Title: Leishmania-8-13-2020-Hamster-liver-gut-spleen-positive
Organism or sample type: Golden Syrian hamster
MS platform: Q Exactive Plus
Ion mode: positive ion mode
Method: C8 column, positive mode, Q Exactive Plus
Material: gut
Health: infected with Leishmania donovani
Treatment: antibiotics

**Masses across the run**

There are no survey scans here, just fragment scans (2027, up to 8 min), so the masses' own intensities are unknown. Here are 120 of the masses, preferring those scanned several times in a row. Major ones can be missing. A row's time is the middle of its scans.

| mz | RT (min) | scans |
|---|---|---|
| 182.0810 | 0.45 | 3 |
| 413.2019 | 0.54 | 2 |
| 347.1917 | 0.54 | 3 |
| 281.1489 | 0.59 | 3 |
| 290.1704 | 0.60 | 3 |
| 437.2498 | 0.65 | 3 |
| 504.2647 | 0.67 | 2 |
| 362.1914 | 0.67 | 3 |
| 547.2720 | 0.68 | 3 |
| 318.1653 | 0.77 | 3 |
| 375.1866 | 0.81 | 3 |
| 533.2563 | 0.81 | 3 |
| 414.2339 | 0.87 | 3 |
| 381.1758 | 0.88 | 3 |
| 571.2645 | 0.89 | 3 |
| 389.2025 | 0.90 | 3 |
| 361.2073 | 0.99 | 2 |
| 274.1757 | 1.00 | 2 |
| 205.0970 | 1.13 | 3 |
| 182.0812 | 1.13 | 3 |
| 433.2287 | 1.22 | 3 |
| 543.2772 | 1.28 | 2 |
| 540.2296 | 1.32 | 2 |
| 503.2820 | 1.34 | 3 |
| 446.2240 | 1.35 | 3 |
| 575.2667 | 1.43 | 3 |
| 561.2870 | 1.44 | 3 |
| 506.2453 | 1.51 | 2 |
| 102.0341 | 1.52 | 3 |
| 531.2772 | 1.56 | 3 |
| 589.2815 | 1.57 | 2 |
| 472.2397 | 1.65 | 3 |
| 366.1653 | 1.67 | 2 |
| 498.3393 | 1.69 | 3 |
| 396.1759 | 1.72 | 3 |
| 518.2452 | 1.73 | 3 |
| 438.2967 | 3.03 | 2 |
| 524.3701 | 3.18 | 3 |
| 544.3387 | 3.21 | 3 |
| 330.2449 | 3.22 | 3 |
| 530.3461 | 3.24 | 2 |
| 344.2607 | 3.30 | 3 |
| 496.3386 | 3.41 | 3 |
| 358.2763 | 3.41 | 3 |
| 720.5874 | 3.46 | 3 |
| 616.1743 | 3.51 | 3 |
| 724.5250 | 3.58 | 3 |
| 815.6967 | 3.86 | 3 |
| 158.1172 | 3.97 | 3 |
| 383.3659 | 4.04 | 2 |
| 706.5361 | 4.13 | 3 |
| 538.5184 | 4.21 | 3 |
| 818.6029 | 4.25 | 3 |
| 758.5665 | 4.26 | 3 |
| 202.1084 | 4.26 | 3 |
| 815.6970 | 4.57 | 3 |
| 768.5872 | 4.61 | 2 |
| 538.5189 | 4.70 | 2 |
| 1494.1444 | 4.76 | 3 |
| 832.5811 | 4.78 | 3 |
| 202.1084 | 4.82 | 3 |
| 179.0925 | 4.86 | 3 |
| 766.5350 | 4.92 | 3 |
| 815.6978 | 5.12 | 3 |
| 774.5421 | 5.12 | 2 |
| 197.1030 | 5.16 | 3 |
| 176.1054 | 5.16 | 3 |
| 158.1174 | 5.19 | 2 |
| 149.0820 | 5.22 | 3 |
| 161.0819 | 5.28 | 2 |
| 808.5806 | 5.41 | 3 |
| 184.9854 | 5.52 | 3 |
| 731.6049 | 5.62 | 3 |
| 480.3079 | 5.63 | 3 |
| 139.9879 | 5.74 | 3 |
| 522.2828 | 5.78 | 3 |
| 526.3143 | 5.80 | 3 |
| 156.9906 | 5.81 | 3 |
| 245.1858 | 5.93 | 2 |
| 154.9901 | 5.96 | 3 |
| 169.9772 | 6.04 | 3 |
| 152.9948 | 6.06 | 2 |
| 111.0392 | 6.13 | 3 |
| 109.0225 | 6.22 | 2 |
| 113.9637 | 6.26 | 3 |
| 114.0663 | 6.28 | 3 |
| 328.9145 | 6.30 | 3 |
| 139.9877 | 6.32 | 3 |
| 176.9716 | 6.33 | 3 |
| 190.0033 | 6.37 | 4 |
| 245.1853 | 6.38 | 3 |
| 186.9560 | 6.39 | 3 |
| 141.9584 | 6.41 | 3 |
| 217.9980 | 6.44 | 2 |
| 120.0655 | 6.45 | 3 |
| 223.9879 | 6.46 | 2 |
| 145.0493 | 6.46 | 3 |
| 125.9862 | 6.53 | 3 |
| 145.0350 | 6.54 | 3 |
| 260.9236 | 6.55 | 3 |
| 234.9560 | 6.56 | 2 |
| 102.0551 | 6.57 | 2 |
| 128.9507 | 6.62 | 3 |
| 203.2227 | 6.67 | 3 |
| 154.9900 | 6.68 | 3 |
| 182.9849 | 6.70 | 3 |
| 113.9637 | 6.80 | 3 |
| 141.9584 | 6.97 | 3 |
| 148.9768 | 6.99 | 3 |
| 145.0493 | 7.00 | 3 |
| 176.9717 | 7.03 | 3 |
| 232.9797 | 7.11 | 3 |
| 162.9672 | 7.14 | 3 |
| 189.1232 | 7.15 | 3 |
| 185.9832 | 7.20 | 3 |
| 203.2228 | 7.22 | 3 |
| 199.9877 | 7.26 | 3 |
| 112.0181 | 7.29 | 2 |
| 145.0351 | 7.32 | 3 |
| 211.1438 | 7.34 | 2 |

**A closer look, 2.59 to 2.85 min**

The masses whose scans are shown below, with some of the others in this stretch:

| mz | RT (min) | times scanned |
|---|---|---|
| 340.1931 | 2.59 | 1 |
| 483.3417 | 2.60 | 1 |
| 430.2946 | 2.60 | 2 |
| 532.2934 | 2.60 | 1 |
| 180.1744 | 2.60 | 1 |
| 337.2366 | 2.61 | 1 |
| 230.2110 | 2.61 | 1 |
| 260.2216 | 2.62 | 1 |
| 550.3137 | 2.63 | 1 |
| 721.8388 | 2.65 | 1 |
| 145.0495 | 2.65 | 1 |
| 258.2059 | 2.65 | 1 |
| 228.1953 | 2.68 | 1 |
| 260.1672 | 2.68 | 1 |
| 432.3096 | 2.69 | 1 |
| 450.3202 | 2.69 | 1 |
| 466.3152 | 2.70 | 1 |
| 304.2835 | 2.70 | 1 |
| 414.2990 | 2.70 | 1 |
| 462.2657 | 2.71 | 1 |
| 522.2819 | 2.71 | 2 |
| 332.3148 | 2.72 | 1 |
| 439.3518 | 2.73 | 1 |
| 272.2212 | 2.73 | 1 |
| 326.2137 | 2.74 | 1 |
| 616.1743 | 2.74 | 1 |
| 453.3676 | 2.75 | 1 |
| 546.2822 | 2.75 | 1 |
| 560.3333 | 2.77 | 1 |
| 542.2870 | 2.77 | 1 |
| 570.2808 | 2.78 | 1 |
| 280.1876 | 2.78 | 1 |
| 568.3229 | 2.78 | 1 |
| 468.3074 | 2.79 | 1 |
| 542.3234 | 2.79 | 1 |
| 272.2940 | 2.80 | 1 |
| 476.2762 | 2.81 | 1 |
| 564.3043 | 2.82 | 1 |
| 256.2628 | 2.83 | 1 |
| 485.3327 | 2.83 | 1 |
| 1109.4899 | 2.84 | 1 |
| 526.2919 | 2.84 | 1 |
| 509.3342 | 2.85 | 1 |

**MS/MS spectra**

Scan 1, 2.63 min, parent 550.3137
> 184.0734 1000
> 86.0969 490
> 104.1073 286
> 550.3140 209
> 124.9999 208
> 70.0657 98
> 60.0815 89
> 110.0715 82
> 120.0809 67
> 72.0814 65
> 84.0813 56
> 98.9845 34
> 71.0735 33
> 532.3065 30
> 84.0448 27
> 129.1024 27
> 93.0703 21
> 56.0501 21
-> Ion formula C26H49NO9P+; adduct and structure open. Estimated probability 0.93. Likely class: Glycerophospholipids.
Annotated peaks: 60.0815 C3H10N+; 70.0657 C4H8N+; 72.0814 C4H10N+; 84.0813 C5H10N+; 86.0969 C5H12N+; 104.1073 C5H14NO+; 120.0809 C8H10N+; 124.9999 C2H6O4P+; 184.0734 C5H15NO4P+; 550.3140 precursor

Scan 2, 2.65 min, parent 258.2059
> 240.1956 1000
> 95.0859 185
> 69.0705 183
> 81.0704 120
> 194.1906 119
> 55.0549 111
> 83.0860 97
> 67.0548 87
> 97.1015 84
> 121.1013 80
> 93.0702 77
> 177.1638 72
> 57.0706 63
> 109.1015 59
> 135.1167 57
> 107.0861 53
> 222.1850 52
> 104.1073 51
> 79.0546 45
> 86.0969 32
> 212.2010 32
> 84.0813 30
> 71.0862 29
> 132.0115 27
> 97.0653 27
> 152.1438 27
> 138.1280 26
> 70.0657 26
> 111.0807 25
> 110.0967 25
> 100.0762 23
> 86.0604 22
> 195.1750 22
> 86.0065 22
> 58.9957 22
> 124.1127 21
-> Likely formula C14H27NO3 ([M+H]+, ion C14H28NO3+). Estimated probability 0.97. Likely class: Fatty Acyls.
Possible structures for C14H27NO3 [M+H]+ (probability): 14-amino-14-oxotetradecanoic acid, NC(=O)CCCCCCCCCCCCC(=O)O (in silico) 0.16; none of these 0.84
Annotated peaks: 55.0549 C4H7+; 57.0706 C4H9+; 67.0548 C5H7+; 69.0705 C5H9+; 79.0546 C6H7+; 81.0704 C6H9+; 83.0860 C6H11+; 93.0702 C7H9+; 95.0859 C7H11+; 97.1015 C7H13+; 104.1073 C5H14NO+; 107.0861 C8H11+; 109.1015 C8H13+; 121.1013 C9H13+; 135.1167 C10H15+; 177.1638 C13H21+; 194.1906 C13H24N+; 222.1850 C14H24NO+; 240.1956 C14H26NO2+

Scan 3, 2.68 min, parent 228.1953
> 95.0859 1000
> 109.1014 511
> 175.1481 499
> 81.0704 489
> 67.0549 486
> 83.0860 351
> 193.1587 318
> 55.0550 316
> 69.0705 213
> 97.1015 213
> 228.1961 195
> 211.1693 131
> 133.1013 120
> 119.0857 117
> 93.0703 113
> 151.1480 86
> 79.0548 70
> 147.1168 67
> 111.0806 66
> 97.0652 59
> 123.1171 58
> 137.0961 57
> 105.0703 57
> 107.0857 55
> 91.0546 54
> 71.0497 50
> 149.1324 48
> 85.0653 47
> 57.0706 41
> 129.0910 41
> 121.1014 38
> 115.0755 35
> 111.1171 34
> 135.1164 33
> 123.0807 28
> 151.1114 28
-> Ion formula C13H26NO2+; adduct and structure open. Estimated probability 1.00. Likely class: Fatty Acyls.
Annotated peaks: 55.0550 C4H7+; 57.0706 C4H9+; 67.0549 C5H7+; 69.0705 C5H9+; 71.0497 C4H7O+; 79.0548 C6H7+; 81.0704 C6H9+; 83.0860 C6H11+; 85.0653 C5H9O+; 91.0546 C7H7+; 93.0703 C7H9+; 95.0859 C7H11+; 97.0652 C6H9O+; 97.1015 C7H13+; 105.0703 C8H9+; 107.0857 C8H11+; 109.1014 C8H13+; 111.0806 C7H11O+; 119.0857 C9H11+; 123.1171 C9H15+; 129.0910 C7H13O2+; 133.1013 C10H13+; 147.1168 C11H15+; 149.1324 C11H17+; 151.1480 C11H19+; 175.1481 C13H19+; 193.1587 C13H21O+; 211.1693 C13H23O2+; 228.1961 precursor

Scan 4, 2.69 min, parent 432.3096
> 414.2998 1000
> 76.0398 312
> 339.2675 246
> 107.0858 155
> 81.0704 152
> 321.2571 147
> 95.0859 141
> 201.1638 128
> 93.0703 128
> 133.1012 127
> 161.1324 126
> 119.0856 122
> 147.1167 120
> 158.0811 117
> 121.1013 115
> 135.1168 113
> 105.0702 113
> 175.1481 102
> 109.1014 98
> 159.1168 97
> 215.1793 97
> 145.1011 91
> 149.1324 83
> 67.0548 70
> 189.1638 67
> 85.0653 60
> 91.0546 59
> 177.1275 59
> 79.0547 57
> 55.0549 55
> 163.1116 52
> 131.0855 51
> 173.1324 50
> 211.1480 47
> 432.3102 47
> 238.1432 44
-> Putatively Glycoursodeoxycholic acid (C26H43NO5, [M+H-H2O]+): CC(CCC(=O)NCC(=O)O)C1CCC2C3C(O)CC4CC(O)CCC4(C)C3CCC12C No standard was run, so an isomer is possible. Class: Steroids and steroid derivatives.
Annotated peaks: 76.0398 C2H6NO2+; 81.0704 C6H9+; 93.0703 C7H9+; 95.0859 C7H11+; 105.0702 C8H9+; 107.0858 C8H11+; 109.1014 C8H13+; 119.0856 C9H11+; 121.1013 C9H13+; 133.1012 C10H13+; 135.1168 C10H15+; 145.1011 C11H13+; 147.1167 C11H15+; 149.1324 C11H17+; 158.0811 C7H12NO3+ from *C(C)CCC(=O)NCC(=O)O; 159.1168 C12H15+; 161.1324 C12H17+; 163.1116 C11H15O+; 173.1324 C13H17+; 175.1481 C13H19+; 177.1275 C12H17O+; 189.1638 C14H21+; 201.1638 C15H21+; 211.1480 C16H19+; 215.1793 C16H23+; 321.2571 C24H33+; 414.2998 C26H40NO3+; 432.3102 precursor

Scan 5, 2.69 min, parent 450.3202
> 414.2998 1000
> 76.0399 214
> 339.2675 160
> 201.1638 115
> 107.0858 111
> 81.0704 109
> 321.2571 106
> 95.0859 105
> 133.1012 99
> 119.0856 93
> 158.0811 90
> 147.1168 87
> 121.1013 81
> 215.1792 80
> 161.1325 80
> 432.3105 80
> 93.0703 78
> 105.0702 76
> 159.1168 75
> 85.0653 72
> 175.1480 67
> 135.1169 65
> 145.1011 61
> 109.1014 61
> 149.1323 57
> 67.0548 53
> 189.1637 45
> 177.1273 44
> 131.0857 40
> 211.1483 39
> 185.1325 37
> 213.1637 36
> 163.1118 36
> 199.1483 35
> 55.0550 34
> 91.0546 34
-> Appears at about the same time as scan 4, and the two masses fit one molecule, C26H43NO5, as [M+H-H2O]+ there and [M+H]+ here. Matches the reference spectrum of Glycoursodeoxycholic acid. Formula C26H43NO5, ion [M+H]+, structure CC(CCC(=O)NCC(=O)O)C1CCC2C3C(O)CC4CC(O)CCC4(C)C3CCC12C. Compound class: Steroids and steroid derivatives.
Annotated peaks: 55.0550 C4H7+; 67.0548 C5H7+; 76.0399 C2H6NO2+; 81.0704 C6H9+; 85.0653 C5H9O+; 91.0546 C7H7+; 93.0703 C7H9+; 95.0859 C7H11+; 105.0702 C8H9+; 107.0858 C8H11+; 109.1014 C8H13+; 119.0856 C9H11+; 121.1013 C9H13+; 131.0857 C10H11+; 133.1012 C10H13+; 135.1169 C10H15+; 145.1011 C11H13+; 147.1168 C11H15+; 149.1323 C11H17+; 158.0811 C7H12NO3+ from *C(C)CCC(=O)NCC(=O)O; 159.1168 C12H15+; 161.1325 C12H17+; 163.1118 C11H15O+; 175.1480 C13H19+; 177.1273 C12H17O+; 185.1325 C14H17+; 189.1637 C14H21+; 199.1483 C15H19+; 201.1638 C15H21+; 211.1483 C16H19+; 213.1637 C16H21+; 215.1792 C16H23+; 321.2571 C24H33+; 414.2998 C26H40NO3+; 432.3105 C26H42NO4+

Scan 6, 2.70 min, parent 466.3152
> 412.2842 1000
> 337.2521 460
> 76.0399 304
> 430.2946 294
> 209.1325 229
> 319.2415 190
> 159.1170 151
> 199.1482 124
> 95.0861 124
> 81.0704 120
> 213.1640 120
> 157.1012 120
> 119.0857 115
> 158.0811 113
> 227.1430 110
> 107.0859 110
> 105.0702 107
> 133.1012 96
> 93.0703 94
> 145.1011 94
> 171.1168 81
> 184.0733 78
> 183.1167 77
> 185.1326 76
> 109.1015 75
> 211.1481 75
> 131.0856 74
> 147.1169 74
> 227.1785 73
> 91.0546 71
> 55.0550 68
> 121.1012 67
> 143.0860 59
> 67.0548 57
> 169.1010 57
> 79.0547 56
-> Neutral formula C26H43NO6 ([M+H]+); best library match glycocholic acid, SMILES CC(CCC(=O)NCC(=O)O)C1CCC2C3C(O)CC4CC(O)CCC4(C)C3CC(O)C12C. Stereochemistry is not determined. Compound class: Lipids and lipid-like molecules / Steroids and steroid derivatives.
Annotated peaks: 55.0550 C4H7+; 67.0548 C5H7+; 76.0399 C2H6NO2+; 79.0547 C6H7+; 81.0704 C6H9+; 91.0546 C7H7+; 93.0703 C7H9+; 95.0861 C7H11+; 105.0702 C8H9+; 107.0859 C8H11+; 109.1015 C8H13+; 119.0857 C9H11+; 121.1012 C9H13+; 131.0856 C10H11+; 133.1012 C10H13+; 143.0860 C11H11+; 145.1011 C11H13+; 147.1169 C11H15+; 157.1012 C12H13+; 158.0811 C7H12NO3+ from *C(C)CCC(=O)NCC(=O)O; 159.1170 C12H15+; 169.1010 C13H13+; 171.1168 C13H15+; 183.1167 C14H15+; 185.1326 C14H17+; 199.1482 C15H19+; 209.1325 C16H17+; 211.1481 C16H19+; 213.1640 C16H21+; 227.1430 C16H19O+; 319.2415 C24H31+; 337.2521 C24H33O+; 412.2842 C26H38NO3+; 430.2946 C26H40NO4+

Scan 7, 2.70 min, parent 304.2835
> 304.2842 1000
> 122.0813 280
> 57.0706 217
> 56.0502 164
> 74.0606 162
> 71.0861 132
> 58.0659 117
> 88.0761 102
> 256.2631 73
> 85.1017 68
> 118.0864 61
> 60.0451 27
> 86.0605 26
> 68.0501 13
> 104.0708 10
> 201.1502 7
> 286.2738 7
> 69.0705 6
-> Ion formula C17H38NO3+; adduct and structure open. Estimated probability 0.97. Likely class: Organonitrogen compounds.
Annotated peaks: 56.0502 C3H6N+; 57.0706 C4H9+; 58.0659 C3H8N+; 60.0451 C2H6NO+; 68.0501 C4H6N+; 71.0861 C5H11+; 74.0606 C3H8NO+; 85.1017 C6H13+; 86.0605 C4H8NO+; 88.0761 C4H10NO+; 118.0864 C5H12NO2+; 122.0813 C4H12NO3+; 256.2631 C16H34NO+; 304.2842 precursor

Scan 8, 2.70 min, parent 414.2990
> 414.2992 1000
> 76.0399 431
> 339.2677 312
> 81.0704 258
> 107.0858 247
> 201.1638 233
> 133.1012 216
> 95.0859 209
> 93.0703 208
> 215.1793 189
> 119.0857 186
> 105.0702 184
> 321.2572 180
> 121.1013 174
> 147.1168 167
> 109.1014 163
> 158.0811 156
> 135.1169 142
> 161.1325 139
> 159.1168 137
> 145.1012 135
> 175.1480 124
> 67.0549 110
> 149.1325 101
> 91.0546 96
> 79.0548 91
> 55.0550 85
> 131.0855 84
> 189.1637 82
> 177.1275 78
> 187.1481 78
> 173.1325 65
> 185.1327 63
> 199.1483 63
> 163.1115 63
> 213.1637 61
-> Elutes with scan 4, and together they fit one molecule, C26H43NO5, as [M+H-H2O]+ there and [M+H-2H2O]+ here. So this ion is probably C26H40NO3+.
Annotated peaks: 55.0550 C4H7+; 67.0549 C5H7+; 76.0399 C2H6NO2+; 79.0548 C6H7+; 81.0704 C6H9+; 91.0546 C7H7+; 93.0703 C7H9+; 95.0859 C7H11+; 105.0702 C8H9+; 107.0858 C8H11+; 109.1014 C8H13+; 119.0857 C9H11+; 121.1013 C9H13+; 131.0855 C10H11+; 133.1012 C10H13+; 135.1169 C10H15+; 145.1012 C11H13+; 147.1168 C11H15+; 149.1325 C11H17+; 158.0811 C7H12NO3+; 159.1168 C12H15+; 161.1325 C12H17+; 163.1115 C11H15O+; 173.1325 C13H17+; 175.1480 C13H19+; 177.1275 C12H17O+; 185.1327 C14H17+; 187.1481 C14H19+; 189.1637 C14H21+; 199.1483 C15H19+; 201.1638 C15H21+; 213.1637 C16H21+; 215.1793 C16H23+; 321.2572 C24H33+; 339.2677 C24H35O+; 414.2992 precursor

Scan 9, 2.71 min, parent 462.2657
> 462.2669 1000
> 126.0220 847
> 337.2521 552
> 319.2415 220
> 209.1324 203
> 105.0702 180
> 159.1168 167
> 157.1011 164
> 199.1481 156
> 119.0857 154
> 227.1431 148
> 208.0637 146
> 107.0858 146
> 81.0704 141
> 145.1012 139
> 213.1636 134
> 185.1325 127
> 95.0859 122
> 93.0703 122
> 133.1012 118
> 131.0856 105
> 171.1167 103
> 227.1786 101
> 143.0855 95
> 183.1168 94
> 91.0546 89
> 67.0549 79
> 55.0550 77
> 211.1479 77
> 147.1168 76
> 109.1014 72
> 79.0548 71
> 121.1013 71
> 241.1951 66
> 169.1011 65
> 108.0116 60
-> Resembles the [M+H-2H2O]+ spectrum of Taurocholic acid (CC(CCC(=O)NCCS(=O)(=O)O)C1CCC2C3C(O)CC4CC(O)CCC4(C)C3CC(O)C12C, m/z 480.2778); the precursor differs by -H2O. That gives C26H40NO4S+.
Annotated peaks: 55.0550 C4H7+; 67.0549 C5H7+; 79.0548 C6H7+; 81.0704 C6H9+; 91.0546 C7H7+; 93.0703 C7H9+; 95.0859 C7H11+; 105.0702 C8H9+; 107.0858 C8H11+; 108.0116 C2H6NO2S+; 109.1014 C8H13+; 119.0857 C9H11+; 121.1013 C9H13+; 126.0220 C2H8NO3S+; 131.0856 C10H11+; 133.1012 C10H13+; 143.0855 C11H11+; 145.1012 C11H13+; 147.1168 C11H15+; 157.1011 C12H13+; 159.1168 C12H15+; 169.1011 C13H13+; 171.1167 C13H15+; 183.1168 C14H15+; 185.1325 C14H17+; 199.1481 C15H19+; 208.0637 C7H14NO4S+; 209.1324 C16H17+; 211.1479 C16H19+; 213.1636 C16H21+; 241.1951 C18H25+; 319.2415 C24H31+; 337.2521 C24H33O+; 462.2669 precursor

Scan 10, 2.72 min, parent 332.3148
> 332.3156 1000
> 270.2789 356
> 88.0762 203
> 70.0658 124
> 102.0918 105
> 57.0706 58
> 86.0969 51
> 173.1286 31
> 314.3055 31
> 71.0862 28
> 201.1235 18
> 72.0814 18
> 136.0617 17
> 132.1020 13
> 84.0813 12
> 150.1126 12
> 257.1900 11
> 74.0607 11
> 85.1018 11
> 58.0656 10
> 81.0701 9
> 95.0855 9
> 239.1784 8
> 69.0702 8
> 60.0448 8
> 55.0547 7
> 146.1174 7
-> Ion formula C19H42NO3+; adduct and structure open. Estimated probability 0.99. Likely class: Organonitrogen compounds.
Annotated peaks: 57.0706 C4H9+; 70.0658 C4H8N+; 71.0862 C5H11+; 72.0814 C4H10N+; 86.0969 C5H12N+; 88.0762 C4H10NO+; 102.0918 C5H12NO+; 270.2789 C17H36NO+; 314.3055 C19H40NO2+; 332.3156 precursor

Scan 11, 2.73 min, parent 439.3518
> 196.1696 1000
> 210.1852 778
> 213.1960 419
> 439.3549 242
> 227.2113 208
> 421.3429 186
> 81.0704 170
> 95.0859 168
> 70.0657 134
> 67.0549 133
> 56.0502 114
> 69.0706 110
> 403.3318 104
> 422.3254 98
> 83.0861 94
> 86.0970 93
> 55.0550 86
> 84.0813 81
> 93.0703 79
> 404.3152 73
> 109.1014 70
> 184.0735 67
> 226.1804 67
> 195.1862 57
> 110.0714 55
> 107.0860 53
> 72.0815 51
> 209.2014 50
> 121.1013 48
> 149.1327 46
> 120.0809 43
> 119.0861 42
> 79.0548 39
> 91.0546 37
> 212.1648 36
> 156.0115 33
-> Ion formula C25H47N2O4+; adduct and structure open. Estimated probability 0.94.
Annotated peaks: 55.0550 C4H7+; 56.0502 C3H6N+; 67.0549 C5H7+; 69.0706 C5H9+; 70.0657 C4H8N+; 72.0815 C4H10N+; 81.0704 C6H9+; 83.0861 C6H11+; 84.0813 C5H10N+; 86.0970 C5H12N+; 93.0703 C7H9+; 95.0859 C7H11+; 107.0860 C8H11+; 109.1014 C8H13+; 119.0861 C9H11+; 120.0809 C8H10N+; 121.1013 C9H13+; 149.1327 C11H17+; 195.1862 C12H23N2+; 196.1696 C12H22NO+; 209.2014 C13H25N2+; 210.1852 C13H24NO+; 213.1960 C12H25N2O+; 226.1804 C13H24NO2+; 227.2113 C13H27N2O+; 403.3318 C25H43N2O2+; 404.3152 C25H42NO3+; 421.3429 C25H45N2O3+; 439.3549 precursor

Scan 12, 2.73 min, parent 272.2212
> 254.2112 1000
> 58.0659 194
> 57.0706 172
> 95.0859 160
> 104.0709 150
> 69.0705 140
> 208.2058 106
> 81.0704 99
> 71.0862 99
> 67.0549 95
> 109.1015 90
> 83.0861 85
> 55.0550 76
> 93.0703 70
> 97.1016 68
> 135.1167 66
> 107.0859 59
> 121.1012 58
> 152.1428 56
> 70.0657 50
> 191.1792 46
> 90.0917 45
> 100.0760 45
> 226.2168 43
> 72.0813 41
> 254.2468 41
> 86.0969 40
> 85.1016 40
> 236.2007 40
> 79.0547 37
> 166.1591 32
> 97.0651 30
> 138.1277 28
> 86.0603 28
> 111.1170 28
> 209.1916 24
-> Likely formula C15H29NO3 ([M+H]+, ion C15H30NO3+). Estimated probability 0.72.
Possible structures for C15H29NO3 [M+H]+ (probability): 15-amino-15-oxopentadecanoic acid, NC(=O)CCCCCCCCCCCCCC(=O)O (in silico) 0.11; N-Dodecanoyl-N-methylglycine, CCCCCCCCCCCC(=O)N(C)CC(=O)O 0.06; none of these 0.83
Annotated peaks: 55.0550 C4H7+; 57.0706 C4H9+; 58.0659 C3H8N+; 67.0549 C5H7+; 69.0705 C5H9+; 70.0657 C4H8N+; 71.0862 C5H11+; 72.0813 C4H10N+; 81.0704 C6H9+; 83.0861 C6H11+; 85.1016 C6H13+; 86.0969 C5H12N+; 90.0917 C4H12NO+; 93.0703 C7H9+; 95.0859 C7H11+; 97.1016 C7H13+; 100.0760 C5H10NO+; 104.0709 C4H10NO2+; 107.0859 C8H11+; 109.1015 C8H13+; 121.1012 C9H13+; 135.1167 C10H15+; 191.1792 C14H23+; 208.2058 C14H26N+; 226.2168 C14H28NO+; 254.2112 C15H28NO2+

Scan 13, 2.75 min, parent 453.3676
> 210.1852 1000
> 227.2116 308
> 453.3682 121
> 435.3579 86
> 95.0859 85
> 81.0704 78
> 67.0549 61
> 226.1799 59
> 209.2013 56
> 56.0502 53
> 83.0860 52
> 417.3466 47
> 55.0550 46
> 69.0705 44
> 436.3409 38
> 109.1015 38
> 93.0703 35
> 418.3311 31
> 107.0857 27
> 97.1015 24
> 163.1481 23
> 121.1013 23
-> Tentative composition C26H49N2O4+. Estimated probability 0.87.
Annotated peaks: 55.0550 C4H7+; 56.0502 C3H6N+; 67.0549 C5H7+; 69.0705 C5H9+; 81.0704 C6H9+; 83.0860 C6H11+; 95.0859 C7H11+; 209.2013 C13H25N2+; 210.1852 C13H24NO+; 226.1799 C13H24NO2+; 227.2116 C13H27N2O+; 435.3579 C26H47N2O3+; 453.3682 precursor

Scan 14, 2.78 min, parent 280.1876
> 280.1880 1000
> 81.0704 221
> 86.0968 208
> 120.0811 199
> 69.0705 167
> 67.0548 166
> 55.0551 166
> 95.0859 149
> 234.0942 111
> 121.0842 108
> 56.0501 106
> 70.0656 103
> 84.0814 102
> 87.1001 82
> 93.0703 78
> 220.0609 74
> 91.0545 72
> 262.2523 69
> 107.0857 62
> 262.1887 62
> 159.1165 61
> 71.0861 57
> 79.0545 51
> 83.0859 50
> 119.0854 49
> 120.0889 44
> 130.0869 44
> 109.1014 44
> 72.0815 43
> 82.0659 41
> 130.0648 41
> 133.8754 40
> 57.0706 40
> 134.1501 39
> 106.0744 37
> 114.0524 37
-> Likely formula C14H27NO3 ([M+Na]+, ion C14H27NNaO3+). Another ion of the same compound would help confirm this. Estimated probability 0.82.
Annotated peaks: 55.0551 C4H7+; 56.0501 C3H6N+; 57.0706 C4H9+; 67.0548 C5H7+; 69.0705 C5H9+; 70.0656 C4H8N+; 71.0861 C5H11+; 72.0815 C4H10N+; 79.0545 C6H7+; 81.0704 C6H9+; 82.0659 C5H8N+; 83.0859 C6H11+; 84.0814 C5H10N+; 86.0968 C5H12N+; 91.0545 C7H7+; 93.0703 C7H9+; 95.0859 C7H11+; 107.0857 C8H11+; 109.1014 C8H13+; 114.0524 C3H9NNaO2+; 119.0854 C9H11+; 120.0811 C8H10N+; 130.0869 C6H12NO2+; 159.1165 C12H15+; 280.1880 precursor

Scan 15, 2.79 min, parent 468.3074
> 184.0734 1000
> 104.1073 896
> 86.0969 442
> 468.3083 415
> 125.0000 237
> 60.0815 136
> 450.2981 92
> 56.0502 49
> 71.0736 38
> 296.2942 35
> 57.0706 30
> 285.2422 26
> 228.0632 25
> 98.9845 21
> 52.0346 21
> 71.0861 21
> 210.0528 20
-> [M+H]+ of LPC 14:0, C22H46NO7P (rule-based lipid annotation). Branching and the place of the chain on the backbone are not determined.
Annotated peaks: 56.0502 C3H6N+; 60.0815 C3H10N+; 86.0969 C5H12N+; 104.1073 C5H14NO+; 125.0000 C2H6O4P+; 184.0734 C5H15NO4P+; 450.2981 C22H45NO6P+; 468.3083 precursor

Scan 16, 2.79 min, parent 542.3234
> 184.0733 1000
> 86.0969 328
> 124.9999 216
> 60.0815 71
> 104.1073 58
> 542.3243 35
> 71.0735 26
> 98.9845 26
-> Ion formula C26H50NNaO7P+; adduct and structure open. Another ion of the same compound would help confirm this. Estimated probability 0.93.
Annotated peaks: 60.0815 C3H10N+; 86.0969 C5H12N+; 104.1073 C5H14NO+; 542.3243 precursor

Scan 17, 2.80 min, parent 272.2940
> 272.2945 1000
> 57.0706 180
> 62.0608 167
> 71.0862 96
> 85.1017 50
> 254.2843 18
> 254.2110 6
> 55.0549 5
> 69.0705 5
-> Likely formula C17H37NO ([M+H]+, ion C17H38NO+). Estimated probability 0.99.
Possible structures for C17H37NO [M+H]+ (probability): CCCCCCCCCCCCCC(C)NCCO (in silico) 0.12; 2-pentadecoxyethanamine, CCCCCCCCCCCCCCCOCCN 0.10; none of these 0.78
Annotated peaks: 57.0706 C4H9+; 62.0608 C2H8NO+; 71.0862 C5H11+; 85.1017 C6H13+; 254.2843 C17H36N+; 272.2945 precursor

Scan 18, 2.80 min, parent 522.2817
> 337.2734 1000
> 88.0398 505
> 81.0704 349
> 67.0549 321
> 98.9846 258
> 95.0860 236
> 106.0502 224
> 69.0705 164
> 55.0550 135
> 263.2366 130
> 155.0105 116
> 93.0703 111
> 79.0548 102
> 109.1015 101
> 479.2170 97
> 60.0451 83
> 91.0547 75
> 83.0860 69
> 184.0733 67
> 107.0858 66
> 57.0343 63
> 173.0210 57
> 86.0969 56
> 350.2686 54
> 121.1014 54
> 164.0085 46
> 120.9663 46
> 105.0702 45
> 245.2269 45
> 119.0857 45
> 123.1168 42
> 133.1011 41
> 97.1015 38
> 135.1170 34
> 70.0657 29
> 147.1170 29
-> Likely formula C24H44NO9P ([M+H]+, ion C24H45NO9P+). Estimated probability 0.97. Likely class: Glycerophospholipids.
Annotated peaks: 55.0550 C4H7+; 57.0343 C3H5O+; 60.0451 C2H6NO+; 67.0549 C5H7+; 69.0705 C5H9+; 79.0548 C6H7+; 81.0704 C6H9+; 83.0860 C6H11+; 86.0969 C5H12N+; 88.0398 C3H6NO2+; 91.0547 C7H7+; 93.0703 C7H9+; 95.0860 C7H11+; 98.9846 H4O4P+; 105.0702 C8H9+; 106.0502 C3H8NO3+; 107.0858 C8H11+; 109.1015 C8H13+; 119.0857 C9H11+; 121.1014 C9H13+; 123.1168 C9H15+; 133.1011 C10H13+; 155.0105 C3H8O5P+; 173.0210 C3H10O6P+; 184.0733 C5H15NO4P+; 245.2269 C18H29+; 263.2366 C18H31O+; 337.2734 C21H37O3+; 350.2686 C21H36NO3+

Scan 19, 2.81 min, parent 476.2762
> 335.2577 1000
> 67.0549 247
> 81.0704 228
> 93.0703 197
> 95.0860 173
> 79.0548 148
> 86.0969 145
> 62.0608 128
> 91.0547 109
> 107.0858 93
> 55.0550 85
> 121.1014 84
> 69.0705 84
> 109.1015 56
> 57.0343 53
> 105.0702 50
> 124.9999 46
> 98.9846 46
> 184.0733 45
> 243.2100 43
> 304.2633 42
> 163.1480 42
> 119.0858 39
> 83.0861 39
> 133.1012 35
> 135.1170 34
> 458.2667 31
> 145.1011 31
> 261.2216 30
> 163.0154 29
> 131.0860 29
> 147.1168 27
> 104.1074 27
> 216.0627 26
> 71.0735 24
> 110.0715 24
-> lysophosphatidylethanolamine; LPE 18:3; C23H42NO7P; [M+H]+. The chain is known only by its carbons and double bonds.
Annotated peaks: 55.0550 C4H7+; 57.0343 C3H5O+; 62.0608 C2H8NO+; 67.0549 C5H7+; 69.0705 C5H9+; 79.0548 C6H7+; 81.0704 C6H9+; 91.0547 C7H7+; 93.0703 C7H9+; 95.0860 C7H11+; 98.9846 H4O4P+; 105.0702 C8H9+; 107.0858 C8H11+; 109.1015 C8H13+; 121.1014 C9H13+; 163.1480 C12H19+; 304.2633 C20H34NO+; 335.2577 C21H35O3+

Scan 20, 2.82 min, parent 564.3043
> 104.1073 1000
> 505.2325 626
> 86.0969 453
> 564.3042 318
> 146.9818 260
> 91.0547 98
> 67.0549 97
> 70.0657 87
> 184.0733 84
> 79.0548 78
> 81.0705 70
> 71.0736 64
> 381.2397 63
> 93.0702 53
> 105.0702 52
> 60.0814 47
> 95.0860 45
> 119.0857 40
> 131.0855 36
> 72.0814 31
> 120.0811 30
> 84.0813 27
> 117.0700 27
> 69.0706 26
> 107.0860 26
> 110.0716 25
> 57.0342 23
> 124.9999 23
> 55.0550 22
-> Tentatively the lipid LPC 20:5 (C28H48NO7P, [M+Na]+). Estimated probability 0.65.
Annotated peaks: 60.0814 C3H10N+; 67.0549 C5H7+; 70.0657 C4H8N+; 79.0548 C6H7+; 81.0705 C6H9+; 86.0969 C5H12N+; 91.0547 C7H7+; 93.0702 C7H9+; 95.0860 C7H11+; 104.1073 C5H14NO+; 105.0702 C8H9+; 146.9818 C2H5NaO4P+; 505.2325 C25H39NaO7P+; 564.3042 precursor

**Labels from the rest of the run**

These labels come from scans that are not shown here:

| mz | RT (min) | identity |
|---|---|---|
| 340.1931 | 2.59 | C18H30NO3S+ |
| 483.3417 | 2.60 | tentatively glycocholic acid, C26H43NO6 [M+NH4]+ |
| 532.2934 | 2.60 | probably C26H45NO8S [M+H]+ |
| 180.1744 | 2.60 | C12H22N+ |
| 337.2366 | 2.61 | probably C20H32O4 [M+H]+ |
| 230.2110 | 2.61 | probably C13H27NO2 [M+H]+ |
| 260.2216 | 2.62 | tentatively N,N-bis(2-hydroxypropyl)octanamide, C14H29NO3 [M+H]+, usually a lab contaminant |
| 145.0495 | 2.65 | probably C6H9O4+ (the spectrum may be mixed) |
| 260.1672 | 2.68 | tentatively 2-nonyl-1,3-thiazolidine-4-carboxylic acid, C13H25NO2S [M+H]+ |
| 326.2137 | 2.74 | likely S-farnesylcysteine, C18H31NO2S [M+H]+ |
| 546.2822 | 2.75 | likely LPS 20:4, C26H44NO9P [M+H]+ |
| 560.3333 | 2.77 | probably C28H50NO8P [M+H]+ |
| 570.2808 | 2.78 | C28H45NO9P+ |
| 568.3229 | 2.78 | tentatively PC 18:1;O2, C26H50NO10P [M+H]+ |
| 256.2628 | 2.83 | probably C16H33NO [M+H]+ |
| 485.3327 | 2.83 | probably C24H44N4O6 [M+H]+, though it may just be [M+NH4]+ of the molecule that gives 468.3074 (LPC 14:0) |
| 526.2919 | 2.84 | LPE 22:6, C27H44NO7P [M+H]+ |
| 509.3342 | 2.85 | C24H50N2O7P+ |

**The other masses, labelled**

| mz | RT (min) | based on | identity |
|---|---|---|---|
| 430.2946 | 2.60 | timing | probably [M+H-2H2O]+ of the molecule that gives 483.3417 (tentatively glycocholic acid) |
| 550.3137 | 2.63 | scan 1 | C26H49NO9P+ |
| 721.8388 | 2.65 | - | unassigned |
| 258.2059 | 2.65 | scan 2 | probably C14H27NO3 [M+H]+ |
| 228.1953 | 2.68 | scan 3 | C13H26NO2+ |
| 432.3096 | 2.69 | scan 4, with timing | probably [M+H-H2O]+ of the molecule that gives 450.3202 (putatively Glycoursodeoxycholic acid) |
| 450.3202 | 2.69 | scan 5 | putatively Glycoursodeoxycholic acid, C26H43NO5 [M+H]+ |
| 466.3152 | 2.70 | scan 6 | putatively glycocholic acid, C26H43NO6 [M+H]+ |
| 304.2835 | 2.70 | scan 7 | C17H38NO3+ |
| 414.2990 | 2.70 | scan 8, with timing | probably [M+H-2H2O]+ of the molecule that gives 450.3202 (putatively Glycoursodeoxycholic acid) |
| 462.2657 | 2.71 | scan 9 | C26H40NO4S+ |
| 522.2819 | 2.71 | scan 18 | probably C24H44NO9P [M+H]+ |
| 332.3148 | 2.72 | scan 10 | C19H42NO3+ |
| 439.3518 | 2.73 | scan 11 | C25H47N2O4+ |
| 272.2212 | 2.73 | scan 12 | probably C15H29NO3 [M+H]+ |
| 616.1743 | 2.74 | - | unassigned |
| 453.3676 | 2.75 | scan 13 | tentatively C26H49N2O4+ |
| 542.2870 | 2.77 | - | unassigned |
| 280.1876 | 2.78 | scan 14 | probably C14H27NO3 [M+Na]+ |
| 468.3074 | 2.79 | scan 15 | LPC 14:0, C22H46NO7P [M+H]+ |
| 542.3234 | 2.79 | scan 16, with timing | probably C26H50NNaO7P+, though it may just be [M+H]+ of the molecule that gives 564.3043 (tentatively LPC 20:5) |
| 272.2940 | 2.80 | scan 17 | probably C17H37NO [M+H]+ |
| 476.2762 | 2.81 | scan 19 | LPE 18:3, C23H42NO7P [M+H]+ |
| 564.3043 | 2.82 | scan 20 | tentatively LPC 20:5, C28H48NO7P [M+Na]+ |
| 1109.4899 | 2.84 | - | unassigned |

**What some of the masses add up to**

- At 2.60 min, 2 masses probably come from one molecule, tentatively glycocholic acid (C26H43NO6): 483.3417 [M+NH4]+ and 430.2946 [M+H-2H2O]+.
- At 2.69 min, 3 masses probably come from one molecule, putatively Glycoursodeoxycholic acid (C26H43NO5): 450.3202 [M+H]+, 432.3096 [M+H-H2O]+ and 414.2990 [M+H-2H2O]+.